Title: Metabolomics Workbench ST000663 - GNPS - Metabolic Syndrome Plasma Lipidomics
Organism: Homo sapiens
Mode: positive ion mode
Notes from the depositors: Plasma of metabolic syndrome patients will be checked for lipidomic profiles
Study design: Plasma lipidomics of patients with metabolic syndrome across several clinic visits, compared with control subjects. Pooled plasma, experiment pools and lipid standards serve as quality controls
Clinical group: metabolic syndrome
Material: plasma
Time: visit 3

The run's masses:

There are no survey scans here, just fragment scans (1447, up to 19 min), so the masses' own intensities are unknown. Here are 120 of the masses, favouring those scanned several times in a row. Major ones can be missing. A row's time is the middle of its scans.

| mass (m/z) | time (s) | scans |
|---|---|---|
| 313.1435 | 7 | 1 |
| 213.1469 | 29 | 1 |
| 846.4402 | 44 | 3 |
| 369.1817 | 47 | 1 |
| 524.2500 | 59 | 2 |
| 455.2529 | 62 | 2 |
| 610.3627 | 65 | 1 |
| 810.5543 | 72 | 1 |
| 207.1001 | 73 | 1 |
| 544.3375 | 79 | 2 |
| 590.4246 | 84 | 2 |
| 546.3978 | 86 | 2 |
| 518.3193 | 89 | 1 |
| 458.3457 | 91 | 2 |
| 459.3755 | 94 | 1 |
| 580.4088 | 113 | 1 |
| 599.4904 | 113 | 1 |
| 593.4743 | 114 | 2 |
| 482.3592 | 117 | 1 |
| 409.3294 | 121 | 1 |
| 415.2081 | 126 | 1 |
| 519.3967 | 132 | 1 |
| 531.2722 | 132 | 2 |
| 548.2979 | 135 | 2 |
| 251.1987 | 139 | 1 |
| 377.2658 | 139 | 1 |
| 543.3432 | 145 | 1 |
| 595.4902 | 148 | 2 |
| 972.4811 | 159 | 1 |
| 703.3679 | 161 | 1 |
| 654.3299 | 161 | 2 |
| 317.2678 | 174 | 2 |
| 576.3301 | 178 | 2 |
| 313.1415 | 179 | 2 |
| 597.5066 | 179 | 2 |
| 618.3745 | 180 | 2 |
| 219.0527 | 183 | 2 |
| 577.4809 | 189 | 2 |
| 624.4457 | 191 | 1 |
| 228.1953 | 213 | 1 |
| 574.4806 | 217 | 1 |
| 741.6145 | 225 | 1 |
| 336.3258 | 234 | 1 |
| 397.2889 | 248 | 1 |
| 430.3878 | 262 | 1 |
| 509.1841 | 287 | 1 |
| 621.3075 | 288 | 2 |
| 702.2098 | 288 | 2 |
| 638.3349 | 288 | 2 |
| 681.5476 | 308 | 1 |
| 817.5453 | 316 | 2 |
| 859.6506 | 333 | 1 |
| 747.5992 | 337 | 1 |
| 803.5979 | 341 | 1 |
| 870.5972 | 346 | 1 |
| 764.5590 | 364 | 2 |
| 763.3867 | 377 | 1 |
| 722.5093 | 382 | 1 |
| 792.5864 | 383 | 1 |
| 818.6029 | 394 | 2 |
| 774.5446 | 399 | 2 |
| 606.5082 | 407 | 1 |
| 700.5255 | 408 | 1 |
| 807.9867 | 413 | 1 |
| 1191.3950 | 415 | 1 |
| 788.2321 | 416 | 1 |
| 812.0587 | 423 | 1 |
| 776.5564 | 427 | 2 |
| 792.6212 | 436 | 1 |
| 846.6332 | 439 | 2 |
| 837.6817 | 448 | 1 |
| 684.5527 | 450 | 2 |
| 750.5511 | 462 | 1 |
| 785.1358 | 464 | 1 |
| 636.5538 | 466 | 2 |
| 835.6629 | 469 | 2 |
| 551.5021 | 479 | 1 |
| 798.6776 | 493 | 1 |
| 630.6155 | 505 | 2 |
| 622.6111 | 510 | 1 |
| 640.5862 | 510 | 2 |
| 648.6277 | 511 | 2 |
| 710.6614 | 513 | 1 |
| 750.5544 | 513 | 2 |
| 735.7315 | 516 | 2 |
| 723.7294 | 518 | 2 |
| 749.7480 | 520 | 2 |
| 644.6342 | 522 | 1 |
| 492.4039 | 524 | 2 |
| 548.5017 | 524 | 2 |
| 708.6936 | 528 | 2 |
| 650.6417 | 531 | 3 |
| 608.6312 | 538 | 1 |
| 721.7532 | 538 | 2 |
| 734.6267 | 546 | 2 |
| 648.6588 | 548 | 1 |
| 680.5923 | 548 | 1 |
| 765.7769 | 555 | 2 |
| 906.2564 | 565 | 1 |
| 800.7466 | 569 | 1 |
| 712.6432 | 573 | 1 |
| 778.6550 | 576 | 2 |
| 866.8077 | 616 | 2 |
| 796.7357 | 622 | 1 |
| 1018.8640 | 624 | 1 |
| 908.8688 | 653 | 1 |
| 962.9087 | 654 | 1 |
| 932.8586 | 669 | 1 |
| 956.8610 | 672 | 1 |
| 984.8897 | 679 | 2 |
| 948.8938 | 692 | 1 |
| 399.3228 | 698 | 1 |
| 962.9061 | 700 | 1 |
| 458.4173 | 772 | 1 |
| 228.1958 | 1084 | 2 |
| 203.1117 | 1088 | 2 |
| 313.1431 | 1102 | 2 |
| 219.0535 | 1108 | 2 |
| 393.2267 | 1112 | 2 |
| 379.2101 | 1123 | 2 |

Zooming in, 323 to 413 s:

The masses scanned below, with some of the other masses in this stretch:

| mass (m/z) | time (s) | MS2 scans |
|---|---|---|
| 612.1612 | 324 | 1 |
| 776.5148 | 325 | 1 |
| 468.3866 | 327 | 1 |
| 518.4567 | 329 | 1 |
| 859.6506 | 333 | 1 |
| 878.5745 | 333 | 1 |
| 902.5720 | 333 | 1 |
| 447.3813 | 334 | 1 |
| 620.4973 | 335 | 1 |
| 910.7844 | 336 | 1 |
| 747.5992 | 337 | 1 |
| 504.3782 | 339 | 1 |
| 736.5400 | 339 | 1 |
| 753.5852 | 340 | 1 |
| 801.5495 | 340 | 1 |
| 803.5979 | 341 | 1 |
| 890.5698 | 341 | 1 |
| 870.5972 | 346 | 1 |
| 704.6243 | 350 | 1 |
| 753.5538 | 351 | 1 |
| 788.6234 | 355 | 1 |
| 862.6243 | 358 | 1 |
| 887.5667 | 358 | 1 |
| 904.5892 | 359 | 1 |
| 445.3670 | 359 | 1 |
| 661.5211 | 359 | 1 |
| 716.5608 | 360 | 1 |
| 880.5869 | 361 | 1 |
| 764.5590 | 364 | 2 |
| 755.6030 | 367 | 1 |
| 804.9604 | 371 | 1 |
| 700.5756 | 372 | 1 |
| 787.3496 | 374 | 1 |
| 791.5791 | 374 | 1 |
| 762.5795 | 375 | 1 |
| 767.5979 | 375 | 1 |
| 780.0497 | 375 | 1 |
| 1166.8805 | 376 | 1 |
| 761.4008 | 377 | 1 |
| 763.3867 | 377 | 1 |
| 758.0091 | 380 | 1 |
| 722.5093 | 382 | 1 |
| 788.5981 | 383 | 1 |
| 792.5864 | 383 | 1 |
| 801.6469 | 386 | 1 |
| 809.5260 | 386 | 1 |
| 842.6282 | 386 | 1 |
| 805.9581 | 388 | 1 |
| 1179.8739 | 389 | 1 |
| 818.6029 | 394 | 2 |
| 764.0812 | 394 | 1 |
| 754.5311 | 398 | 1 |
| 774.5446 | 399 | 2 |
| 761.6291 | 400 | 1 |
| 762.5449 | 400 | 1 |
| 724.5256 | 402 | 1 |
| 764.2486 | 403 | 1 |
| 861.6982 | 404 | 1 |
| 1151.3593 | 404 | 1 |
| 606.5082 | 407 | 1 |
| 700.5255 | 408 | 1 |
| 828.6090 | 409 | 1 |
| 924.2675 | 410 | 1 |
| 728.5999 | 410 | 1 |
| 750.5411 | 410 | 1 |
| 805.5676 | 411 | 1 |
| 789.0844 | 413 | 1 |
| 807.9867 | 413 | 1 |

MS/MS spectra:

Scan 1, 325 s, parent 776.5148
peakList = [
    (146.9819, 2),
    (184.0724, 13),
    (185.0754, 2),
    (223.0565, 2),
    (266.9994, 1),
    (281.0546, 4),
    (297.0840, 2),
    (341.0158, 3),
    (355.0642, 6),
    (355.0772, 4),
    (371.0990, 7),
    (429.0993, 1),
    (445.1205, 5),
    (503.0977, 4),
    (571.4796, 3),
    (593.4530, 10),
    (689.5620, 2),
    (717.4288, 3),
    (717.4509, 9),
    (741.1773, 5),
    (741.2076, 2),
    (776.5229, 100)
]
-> Tentative composition C42H76NNaO8P+.

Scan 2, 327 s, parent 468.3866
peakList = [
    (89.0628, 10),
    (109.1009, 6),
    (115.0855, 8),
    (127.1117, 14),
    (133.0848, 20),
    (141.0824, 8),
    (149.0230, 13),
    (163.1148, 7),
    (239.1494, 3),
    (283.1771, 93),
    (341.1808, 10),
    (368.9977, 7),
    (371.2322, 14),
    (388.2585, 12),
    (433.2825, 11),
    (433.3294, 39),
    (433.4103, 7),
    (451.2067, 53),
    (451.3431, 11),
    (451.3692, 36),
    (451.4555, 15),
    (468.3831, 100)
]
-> Low-mass fragments fit 115.0855 C5H11N2O+, 109.1009 C8H13+. No confident formula. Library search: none.

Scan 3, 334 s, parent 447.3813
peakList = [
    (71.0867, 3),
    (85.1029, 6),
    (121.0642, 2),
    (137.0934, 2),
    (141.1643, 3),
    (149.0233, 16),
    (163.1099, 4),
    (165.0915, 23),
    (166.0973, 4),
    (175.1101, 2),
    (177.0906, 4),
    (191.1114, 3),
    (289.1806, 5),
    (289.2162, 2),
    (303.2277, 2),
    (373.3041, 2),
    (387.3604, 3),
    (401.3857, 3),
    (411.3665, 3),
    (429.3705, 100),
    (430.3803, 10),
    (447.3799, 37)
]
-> [M+H]+ of C29H50O3; a weak lead is Tocopherylquinone, CC1=C(C)C(=O)C(CCC(C)(O)CCCC(C)CCCC(C)CCCC(C)C)=C(C)C1=O or something close to it. Confidence 0.56. Class: Prenol lipids.
Annotated peaks:
- 165.0915 = C10H13O2+
- 429.3705 = C29H49O2+ (loss of H2O)
- 447.3799 = C29H51O3+ precursor

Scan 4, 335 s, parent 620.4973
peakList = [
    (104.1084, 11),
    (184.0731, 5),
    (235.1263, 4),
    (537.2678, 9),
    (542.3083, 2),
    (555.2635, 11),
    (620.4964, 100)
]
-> Tentative composition C34H71NO6P+. This scan alone may not settle the call.

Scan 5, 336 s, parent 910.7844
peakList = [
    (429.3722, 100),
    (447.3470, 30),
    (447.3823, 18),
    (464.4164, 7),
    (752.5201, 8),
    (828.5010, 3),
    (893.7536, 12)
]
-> Appears at about the same time as scan 3, and the two masses fit one molecule, C29H50O3, as [M+H]+ there and [2M+NH4]+ here. [2M+NH4]+ of C29H50O3; a weak lead is Tocopherylquinone, CC1=C(C)C(=O)C(CCC(C)(O)CCCC(C)CCCC(C)CCCC(C)C)=C(C)C1=O or something close to it. Confidence 0.51. Class: Prenol lipids. Another ion of the same compound would help confirm this.
Annotated peaks:
- 429.3722 = C29H49O2+
- 447.3470 = C28H47O4+
- 447.3823 = C29H51O3+
- 893.7536 = C58H101O6+ (loss of NH3)

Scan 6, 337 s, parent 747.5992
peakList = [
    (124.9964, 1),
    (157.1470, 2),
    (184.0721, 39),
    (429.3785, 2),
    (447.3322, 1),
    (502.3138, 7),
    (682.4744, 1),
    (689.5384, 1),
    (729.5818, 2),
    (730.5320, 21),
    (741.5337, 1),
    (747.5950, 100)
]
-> Likely the lipid SM 36:1;O3 (C41H83N2O7P, [M+H]+). Confidence 0.83.
Annotated peaks:
- 184.0721 = C5H15NO4P+
- 747.5950 = C41H84N2O7P+ precursor

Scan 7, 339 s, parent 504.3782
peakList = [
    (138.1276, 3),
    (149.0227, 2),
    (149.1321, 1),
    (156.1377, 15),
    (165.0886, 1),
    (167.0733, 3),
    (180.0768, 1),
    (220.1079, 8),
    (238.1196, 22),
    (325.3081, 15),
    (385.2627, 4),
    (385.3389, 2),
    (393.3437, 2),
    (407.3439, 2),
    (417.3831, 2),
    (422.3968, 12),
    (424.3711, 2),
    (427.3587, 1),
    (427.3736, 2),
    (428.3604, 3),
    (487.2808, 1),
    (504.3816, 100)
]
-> Low-mass fragments fit 138.1276 C9H16N+. Candidate ion formulas, none certain: C29H50N3O4+ 0.18. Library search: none.

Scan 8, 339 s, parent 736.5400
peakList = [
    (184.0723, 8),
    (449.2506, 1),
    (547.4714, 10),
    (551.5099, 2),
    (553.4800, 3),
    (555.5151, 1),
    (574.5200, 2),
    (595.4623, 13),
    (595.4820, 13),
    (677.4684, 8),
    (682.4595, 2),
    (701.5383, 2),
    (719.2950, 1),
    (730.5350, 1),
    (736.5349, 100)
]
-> Neutral losses: C3H9N to 677.4684. Candidate ion formulas, none certain: C39H80NO7P2+ 0.17. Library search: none.

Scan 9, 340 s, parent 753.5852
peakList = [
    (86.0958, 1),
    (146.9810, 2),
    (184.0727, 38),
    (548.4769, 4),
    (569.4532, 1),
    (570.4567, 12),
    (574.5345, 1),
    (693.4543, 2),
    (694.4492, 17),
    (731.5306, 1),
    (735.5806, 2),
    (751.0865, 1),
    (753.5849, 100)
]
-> C43H82N2O6P+; most likely C43H81N2O6P as [M+H]+. No structure assigned. Confidence 0.82.
Annotated peaks:
- 184.0727 = C5H15NO4P+
- 548.4769 = C31H67NO4P+
- 735.5806 = C43H80N2O5P+ (loss of H2O)
- 753.5849 = C43H82N2O6P+ precursor

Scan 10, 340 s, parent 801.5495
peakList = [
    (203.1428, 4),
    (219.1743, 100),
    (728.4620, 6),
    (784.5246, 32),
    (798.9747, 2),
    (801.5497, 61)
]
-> Tentatively Irganox 3114, CC(C)(C)c1cc(Cn2c(=O)n(Cc3cc(C(C)(C)C)c(O)c(C(C)(C)C)c3)c(=O)n(Cc3cc(C(C)(C)C)c(O)c(C(C)(C)C)c3)c2=O)cc(C(C)(C)C)c1O (C48H69N3O6, [M+NH4]+). Confidence 0.66. Class: Benzene and substituted derivatives.
Candidates for C48H69N3O6 [M+NH4]+, with the chance of each:
- Irganox 3114, CC(C)(C)c1cc(Cn2c(=O)n(Cc3cc(C(C)(C)C)c(O)c(C(C)(C)C)c3)c(=O)n(Cc3cc(C(C)(C)C)c(O)c(C(C)(C)C)c3)c2=O)cc(C(C)(C)C)c1O, p=0.66
- not listed, p=0.34
Annotated peaks:
- 203.1428 = C14H19O+
- 219.1743 = C15H23O+
- 728.4620 = C44H62N3O6+ (loss of C4H11N)
- 784.5246 = C48H70N3O6+ (loss of NH3)
- 801.5497 = C48H73N4O6+ precursor

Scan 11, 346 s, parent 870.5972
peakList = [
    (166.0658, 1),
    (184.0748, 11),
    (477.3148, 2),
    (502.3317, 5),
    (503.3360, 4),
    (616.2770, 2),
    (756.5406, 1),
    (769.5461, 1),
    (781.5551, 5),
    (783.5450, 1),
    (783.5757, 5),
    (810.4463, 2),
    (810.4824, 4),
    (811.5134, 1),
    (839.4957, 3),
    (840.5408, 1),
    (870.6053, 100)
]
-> Tentative composition C51H85NO8P+.

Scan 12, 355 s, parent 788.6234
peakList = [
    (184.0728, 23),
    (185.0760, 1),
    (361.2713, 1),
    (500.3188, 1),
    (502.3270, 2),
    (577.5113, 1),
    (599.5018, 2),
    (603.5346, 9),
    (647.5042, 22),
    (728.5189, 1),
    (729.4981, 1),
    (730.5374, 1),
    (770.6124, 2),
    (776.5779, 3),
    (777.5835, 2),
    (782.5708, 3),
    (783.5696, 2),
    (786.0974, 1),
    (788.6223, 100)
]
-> Likely the lipid SM 38:3;O3 (C43H83N2O7P, [M+NH4]+). This scan alone may not settle the call. Confidence 0.72.
Annotated peaks:
- 502.3270 = C26H49NO6P+
- 603.5346 = C39H71O4+
- 647.5042 = C36H72O7P+
- 770.6124 = C43H85N3O6P+ (loss of H2O)
- 788.6223 = C43H87N3O7P+ precursor

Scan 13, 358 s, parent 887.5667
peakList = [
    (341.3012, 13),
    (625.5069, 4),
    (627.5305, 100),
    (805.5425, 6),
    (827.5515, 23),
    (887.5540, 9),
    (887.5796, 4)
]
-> C47H84O13P+; most likely C47H83O13P as [M+H]+. No structure assigned. Confidence 0.89. Class: Glycerophospholipids.

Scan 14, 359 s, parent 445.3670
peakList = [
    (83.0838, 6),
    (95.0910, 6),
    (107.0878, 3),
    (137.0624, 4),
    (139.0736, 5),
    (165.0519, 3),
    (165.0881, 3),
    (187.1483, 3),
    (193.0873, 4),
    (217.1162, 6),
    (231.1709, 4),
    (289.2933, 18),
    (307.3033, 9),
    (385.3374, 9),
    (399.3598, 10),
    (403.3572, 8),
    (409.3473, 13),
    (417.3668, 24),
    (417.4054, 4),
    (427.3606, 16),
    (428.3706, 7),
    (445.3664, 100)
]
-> Tentative composition C29H49O3+.

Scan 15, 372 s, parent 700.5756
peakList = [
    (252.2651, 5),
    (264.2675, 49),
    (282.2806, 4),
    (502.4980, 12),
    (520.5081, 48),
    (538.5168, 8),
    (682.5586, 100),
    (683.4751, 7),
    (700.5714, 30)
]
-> A weak lead: HexCer 34:1;O2, C40H77NO8, [M+H]+. Confidence 0.54.
Annotated peaks:
- 264.2675 = C18H34N+
- 282.2806 = C18H36NO+
- 502.4980 = C34H64NO+
- 520.5081 = C34H66NO2+
- 538.5168 = C34H68NO3+
- 682.5586 = C40H76NO7+ (loss of H2O)
- 700.5714 = C40H78NO8+ precursor

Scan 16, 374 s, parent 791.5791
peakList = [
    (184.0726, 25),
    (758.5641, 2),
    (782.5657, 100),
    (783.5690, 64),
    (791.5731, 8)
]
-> Tentative composition C46H81NO7P+. The selected precursor is its M+1 isotope peak.

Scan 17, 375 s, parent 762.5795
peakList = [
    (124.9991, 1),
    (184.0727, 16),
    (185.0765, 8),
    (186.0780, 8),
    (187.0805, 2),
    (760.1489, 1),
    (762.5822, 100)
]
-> Tentative composition C43H82NNaO6P+. Another ion of the same compound would help confirm this. Confidence 0.81.

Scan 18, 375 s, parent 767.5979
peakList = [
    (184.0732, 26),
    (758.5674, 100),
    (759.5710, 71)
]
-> Tentative composition C42H85N2NaO6P+. Another ion of the same compound would help confirm this. Much of the strong signal is not assigned to this ion.

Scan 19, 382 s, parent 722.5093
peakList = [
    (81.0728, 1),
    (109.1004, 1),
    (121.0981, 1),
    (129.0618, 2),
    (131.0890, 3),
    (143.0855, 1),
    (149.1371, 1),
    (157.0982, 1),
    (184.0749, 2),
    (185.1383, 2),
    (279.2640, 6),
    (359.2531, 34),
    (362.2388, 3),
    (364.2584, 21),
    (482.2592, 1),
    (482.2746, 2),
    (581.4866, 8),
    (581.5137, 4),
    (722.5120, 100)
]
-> Ion formula C41H73NO7P+; adduct and structure open. This scan alone may not settle the call.

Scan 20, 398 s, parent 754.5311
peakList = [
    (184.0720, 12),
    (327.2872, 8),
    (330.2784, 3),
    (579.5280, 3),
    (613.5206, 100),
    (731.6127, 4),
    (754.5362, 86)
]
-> [M+H]+ of PE 37:4, C42H76NO8P (rule-based lipid annotation). Only the total of carbons and double bonds is known.
Annotated peaks:
- 327.2872 = C20H39O3+
- 613.5206 = C40H69O4+
- 754.5362 = C42H77NO8P+ precursor

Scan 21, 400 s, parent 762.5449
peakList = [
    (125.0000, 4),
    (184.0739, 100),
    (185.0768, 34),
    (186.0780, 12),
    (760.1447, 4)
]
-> ether phosphatidylcholine; PC O-36:7; C44H76NO7P; [M+H]+. Only the total of carbons and double bonds is known.
Annotated peaks:
- 125.0000 = C2H6O4P+
- 184.0739 = C5H15NO4P+

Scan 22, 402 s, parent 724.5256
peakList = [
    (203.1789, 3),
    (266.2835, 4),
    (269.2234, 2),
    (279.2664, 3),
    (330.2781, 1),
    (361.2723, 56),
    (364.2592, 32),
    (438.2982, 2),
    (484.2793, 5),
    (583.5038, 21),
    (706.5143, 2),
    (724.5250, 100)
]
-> A weak lead: PE O-36:5, C41H74NO7P, [M+H]+. Confidence 0.59.
Annotated peaks:
- 203.1789 = C15H23+
- 266.2835 = C18H36N+
- 279.2664 = C19H35O+
- 361.2723 = C23H37O3+
- 364.2592 = C18H39NO4P+
- 484.2793 = C25H43NO6P+
- 706.5143 = C41H73NO6P+ (loss of H2O)
- 724.5250 = C41H75NO7P+ precursor

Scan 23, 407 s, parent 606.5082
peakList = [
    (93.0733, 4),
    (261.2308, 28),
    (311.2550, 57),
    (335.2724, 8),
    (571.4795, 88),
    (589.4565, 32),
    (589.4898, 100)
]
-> Tentative composition C37H68NO5+.

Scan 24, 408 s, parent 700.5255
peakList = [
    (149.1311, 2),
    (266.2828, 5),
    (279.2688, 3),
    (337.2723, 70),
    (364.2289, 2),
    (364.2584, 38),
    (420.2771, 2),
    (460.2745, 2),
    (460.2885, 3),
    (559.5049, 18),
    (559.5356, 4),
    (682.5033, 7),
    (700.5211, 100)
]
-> Level 3: C39H74NO7P | [M+H]+ | PE O-34:3 or isomer. Sum composition; the individual chains are not resolved. (ether phosphatidylethanolamine).
Annotated peaks:
- 266.2828 = C18H36N+
- 279.2688 = C19H35O+
- 337.2723 = C21H37O3+
- 364.2584 = C18H39NO4P+
- 559.5049 = C37H67O3+
- 700.5211 = C39H75NO7P+ precursor

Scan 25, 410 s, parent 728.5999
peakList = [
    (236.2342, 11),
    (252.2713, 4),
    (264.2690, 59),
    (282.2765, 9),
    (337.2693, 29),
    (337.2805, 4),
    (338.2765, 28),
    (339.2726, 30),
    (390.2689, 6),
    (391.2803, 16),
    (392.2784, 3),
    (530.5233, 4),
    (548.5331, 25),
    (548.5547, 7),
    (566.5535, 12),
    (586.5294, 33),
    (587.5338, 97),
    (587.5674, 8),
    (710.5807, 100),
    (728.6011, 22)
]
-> The fragments point to hexosylceramide: HexCer 18:1;O2/18:0, C42H81NO8, [M+H]+. Double-bond positions are not determined.
Annotated peaks:
- 264.2690 = C18H34N+
- 548.5331 = C40H68+•
- 566.5535 = C36H72NO3+
- 586.5294 = C39H70O3+•
- 728.6011 = C42H82NO8+ precursor

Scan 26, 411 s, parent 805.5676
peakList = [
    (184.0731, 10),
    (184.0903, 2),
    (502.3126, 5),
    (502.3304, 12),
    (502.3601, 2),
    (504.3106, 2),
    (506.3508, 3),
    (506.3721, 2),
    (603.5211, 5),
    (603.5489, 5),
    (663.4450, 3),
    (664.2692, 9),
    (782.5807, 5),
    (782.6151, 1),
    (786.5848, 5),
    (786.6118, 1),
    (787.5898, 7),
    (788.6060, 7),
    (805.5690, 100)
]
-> A weak lead: PS 36:2, C42H78NO10P, [M+NH4]+. Confidence 0.56.
Annotated peaks:
- 184.0731 = C5H15NO4P+
- 502.3126 = C22H49NO9P+
- 502.3304 = C26H49NO6P+
- 504.3106 = C25H47NO7P+
- 805.5690 = C42H82N2O10P+ precursor

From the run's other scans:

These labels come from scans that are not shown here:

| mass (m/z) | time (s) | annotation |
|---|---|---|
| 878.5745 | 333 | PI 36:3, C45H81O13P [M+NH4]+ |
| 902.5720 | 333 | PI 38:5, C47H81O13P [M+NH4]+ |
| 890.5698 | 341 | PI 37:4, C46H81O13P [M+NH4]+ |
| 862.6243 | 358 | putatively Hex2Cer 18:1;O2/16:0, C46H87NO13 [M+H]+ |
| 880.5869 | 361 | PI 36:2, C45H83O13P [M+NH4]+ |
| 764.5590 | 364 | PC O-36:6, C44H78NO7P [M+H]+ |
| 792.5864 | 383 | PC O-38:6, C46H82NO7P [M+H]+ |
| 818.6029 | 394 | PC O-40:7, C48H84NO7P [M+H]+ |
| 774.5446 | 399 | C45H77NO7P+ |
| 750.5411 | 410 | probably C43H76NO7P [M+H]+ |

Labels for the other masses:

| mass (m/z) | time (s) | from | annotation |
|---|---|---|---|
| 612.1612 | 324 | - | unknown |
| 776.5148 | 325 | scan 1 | tentatively C42H76NNaO8P+ |
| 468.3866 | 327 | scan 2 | unknown |
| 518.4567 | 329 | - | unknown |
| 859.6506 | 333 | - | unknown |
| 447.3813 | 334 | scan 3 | tentatively Tocopherylquinone or an isomer, C29H50O3 [M+H]+ |
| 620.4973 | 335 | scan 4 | tentatively C34H71NO6P+ |
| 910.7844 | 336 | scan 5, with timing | probably [2M+NH4]+ of the molecule that gives 447.3813 (tentatively Tocopherylquinone or an isomer) |
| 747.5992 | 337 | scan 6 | likely SM 36:1;O3, C41H83N2O7P [M+H]+ |
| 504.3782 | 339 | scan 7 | unknown |
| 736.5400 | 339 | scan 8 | unknown |
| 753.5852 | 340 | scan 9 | probably C43H81N2O6P [M+H]+ |
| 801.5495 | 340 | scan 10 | tentatively Irganox 3114, C48H69N3O6 [M+NH4]+, usually a lab contaminant |
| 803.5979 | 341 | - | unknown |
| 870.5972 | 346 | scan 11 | tentatively C51H85NO8P+ |
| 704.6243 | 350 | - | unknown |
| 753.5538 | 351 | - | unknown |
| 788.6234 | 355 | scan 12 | likely SM 38:3;O3, C43H83N2O7P [M+NH4]+ |
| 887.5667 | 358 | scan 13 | probably C47H83O13P [M+H]+ |
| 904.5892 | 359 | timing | probably [M+NH4]+ of the molecule that gives 887.5667 (C47H83O13P) |
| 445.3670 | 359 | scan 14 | tentatively C29H49O3+ |
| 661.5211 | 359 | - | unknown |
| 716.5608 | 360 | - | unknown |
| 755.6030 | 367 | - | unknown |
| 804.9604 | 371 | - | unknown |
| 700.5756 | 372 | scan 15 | tentatively HexCer 34:1;O2, C40H77NO8 [M+H]+ |
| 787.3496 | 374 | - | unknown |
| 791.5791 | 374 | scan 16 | perhaps an isotope peak of C46H81NO7P+ |
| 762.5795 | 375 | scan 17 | tentatively C43H82NNaO6P+ |
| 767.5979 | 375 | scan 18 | tentatively C42H85N2NaO6P+ (the spectrum may be mixed) |
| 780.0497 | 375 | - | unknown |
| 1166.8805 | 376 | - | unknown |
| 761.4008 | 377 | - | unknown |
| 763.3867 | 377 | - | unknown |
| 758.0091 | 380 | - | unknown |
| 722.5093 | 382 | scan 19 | probably C41H73NO7P+ |
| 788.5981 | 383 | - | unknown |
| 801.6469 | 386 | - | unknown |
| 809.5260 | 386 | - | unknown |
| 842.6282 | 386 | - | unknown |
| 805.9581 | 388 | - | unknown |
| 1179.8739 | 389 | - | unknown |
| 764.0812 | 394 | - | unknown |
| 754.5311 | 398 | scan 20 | PE 37:4, C42H76NO8P [M+H]+ |
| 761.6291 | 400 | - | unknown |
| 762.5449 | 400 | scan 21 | PC O-36:7, C44H76NO7P [M+H]+ |
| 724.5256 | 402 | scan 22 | tentatively PE O-36:5, C41H74NO7P [M+H]+ |
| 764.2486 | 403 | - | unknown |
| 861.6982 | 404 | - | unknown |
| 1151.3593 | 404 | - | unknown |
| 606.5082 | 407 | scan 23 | tentatively C37H68NO5+ |
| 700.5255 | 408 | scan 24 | tentatively PE O-34:3 or an isomer, C39H74NO7P [M+H]+ |
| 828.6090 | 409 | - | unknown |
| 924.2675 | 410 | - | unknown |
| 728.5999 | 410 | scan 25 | HexCer 18:1;O2/18:0, C42H81NO8 [M+H]+ |
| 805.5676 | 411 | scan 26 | tentatively PS 36:2, C42H78NO10P [M+NH4]+ |
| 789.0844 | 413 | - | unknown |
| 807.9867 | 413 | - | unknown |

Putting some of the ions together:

- At 334 s, 2 masses probably come from one molecule, tentatively Tocopherylquinone or an isomer (C29H50O3): 447.3813 [M+H]+ and 910.7844 [2M+NH4]+.
- At 358 s, 2 masses probably come from one molecule, C47H83O13P: 887.5667 [M+H]+ and 904.5892 [M+NH4]+.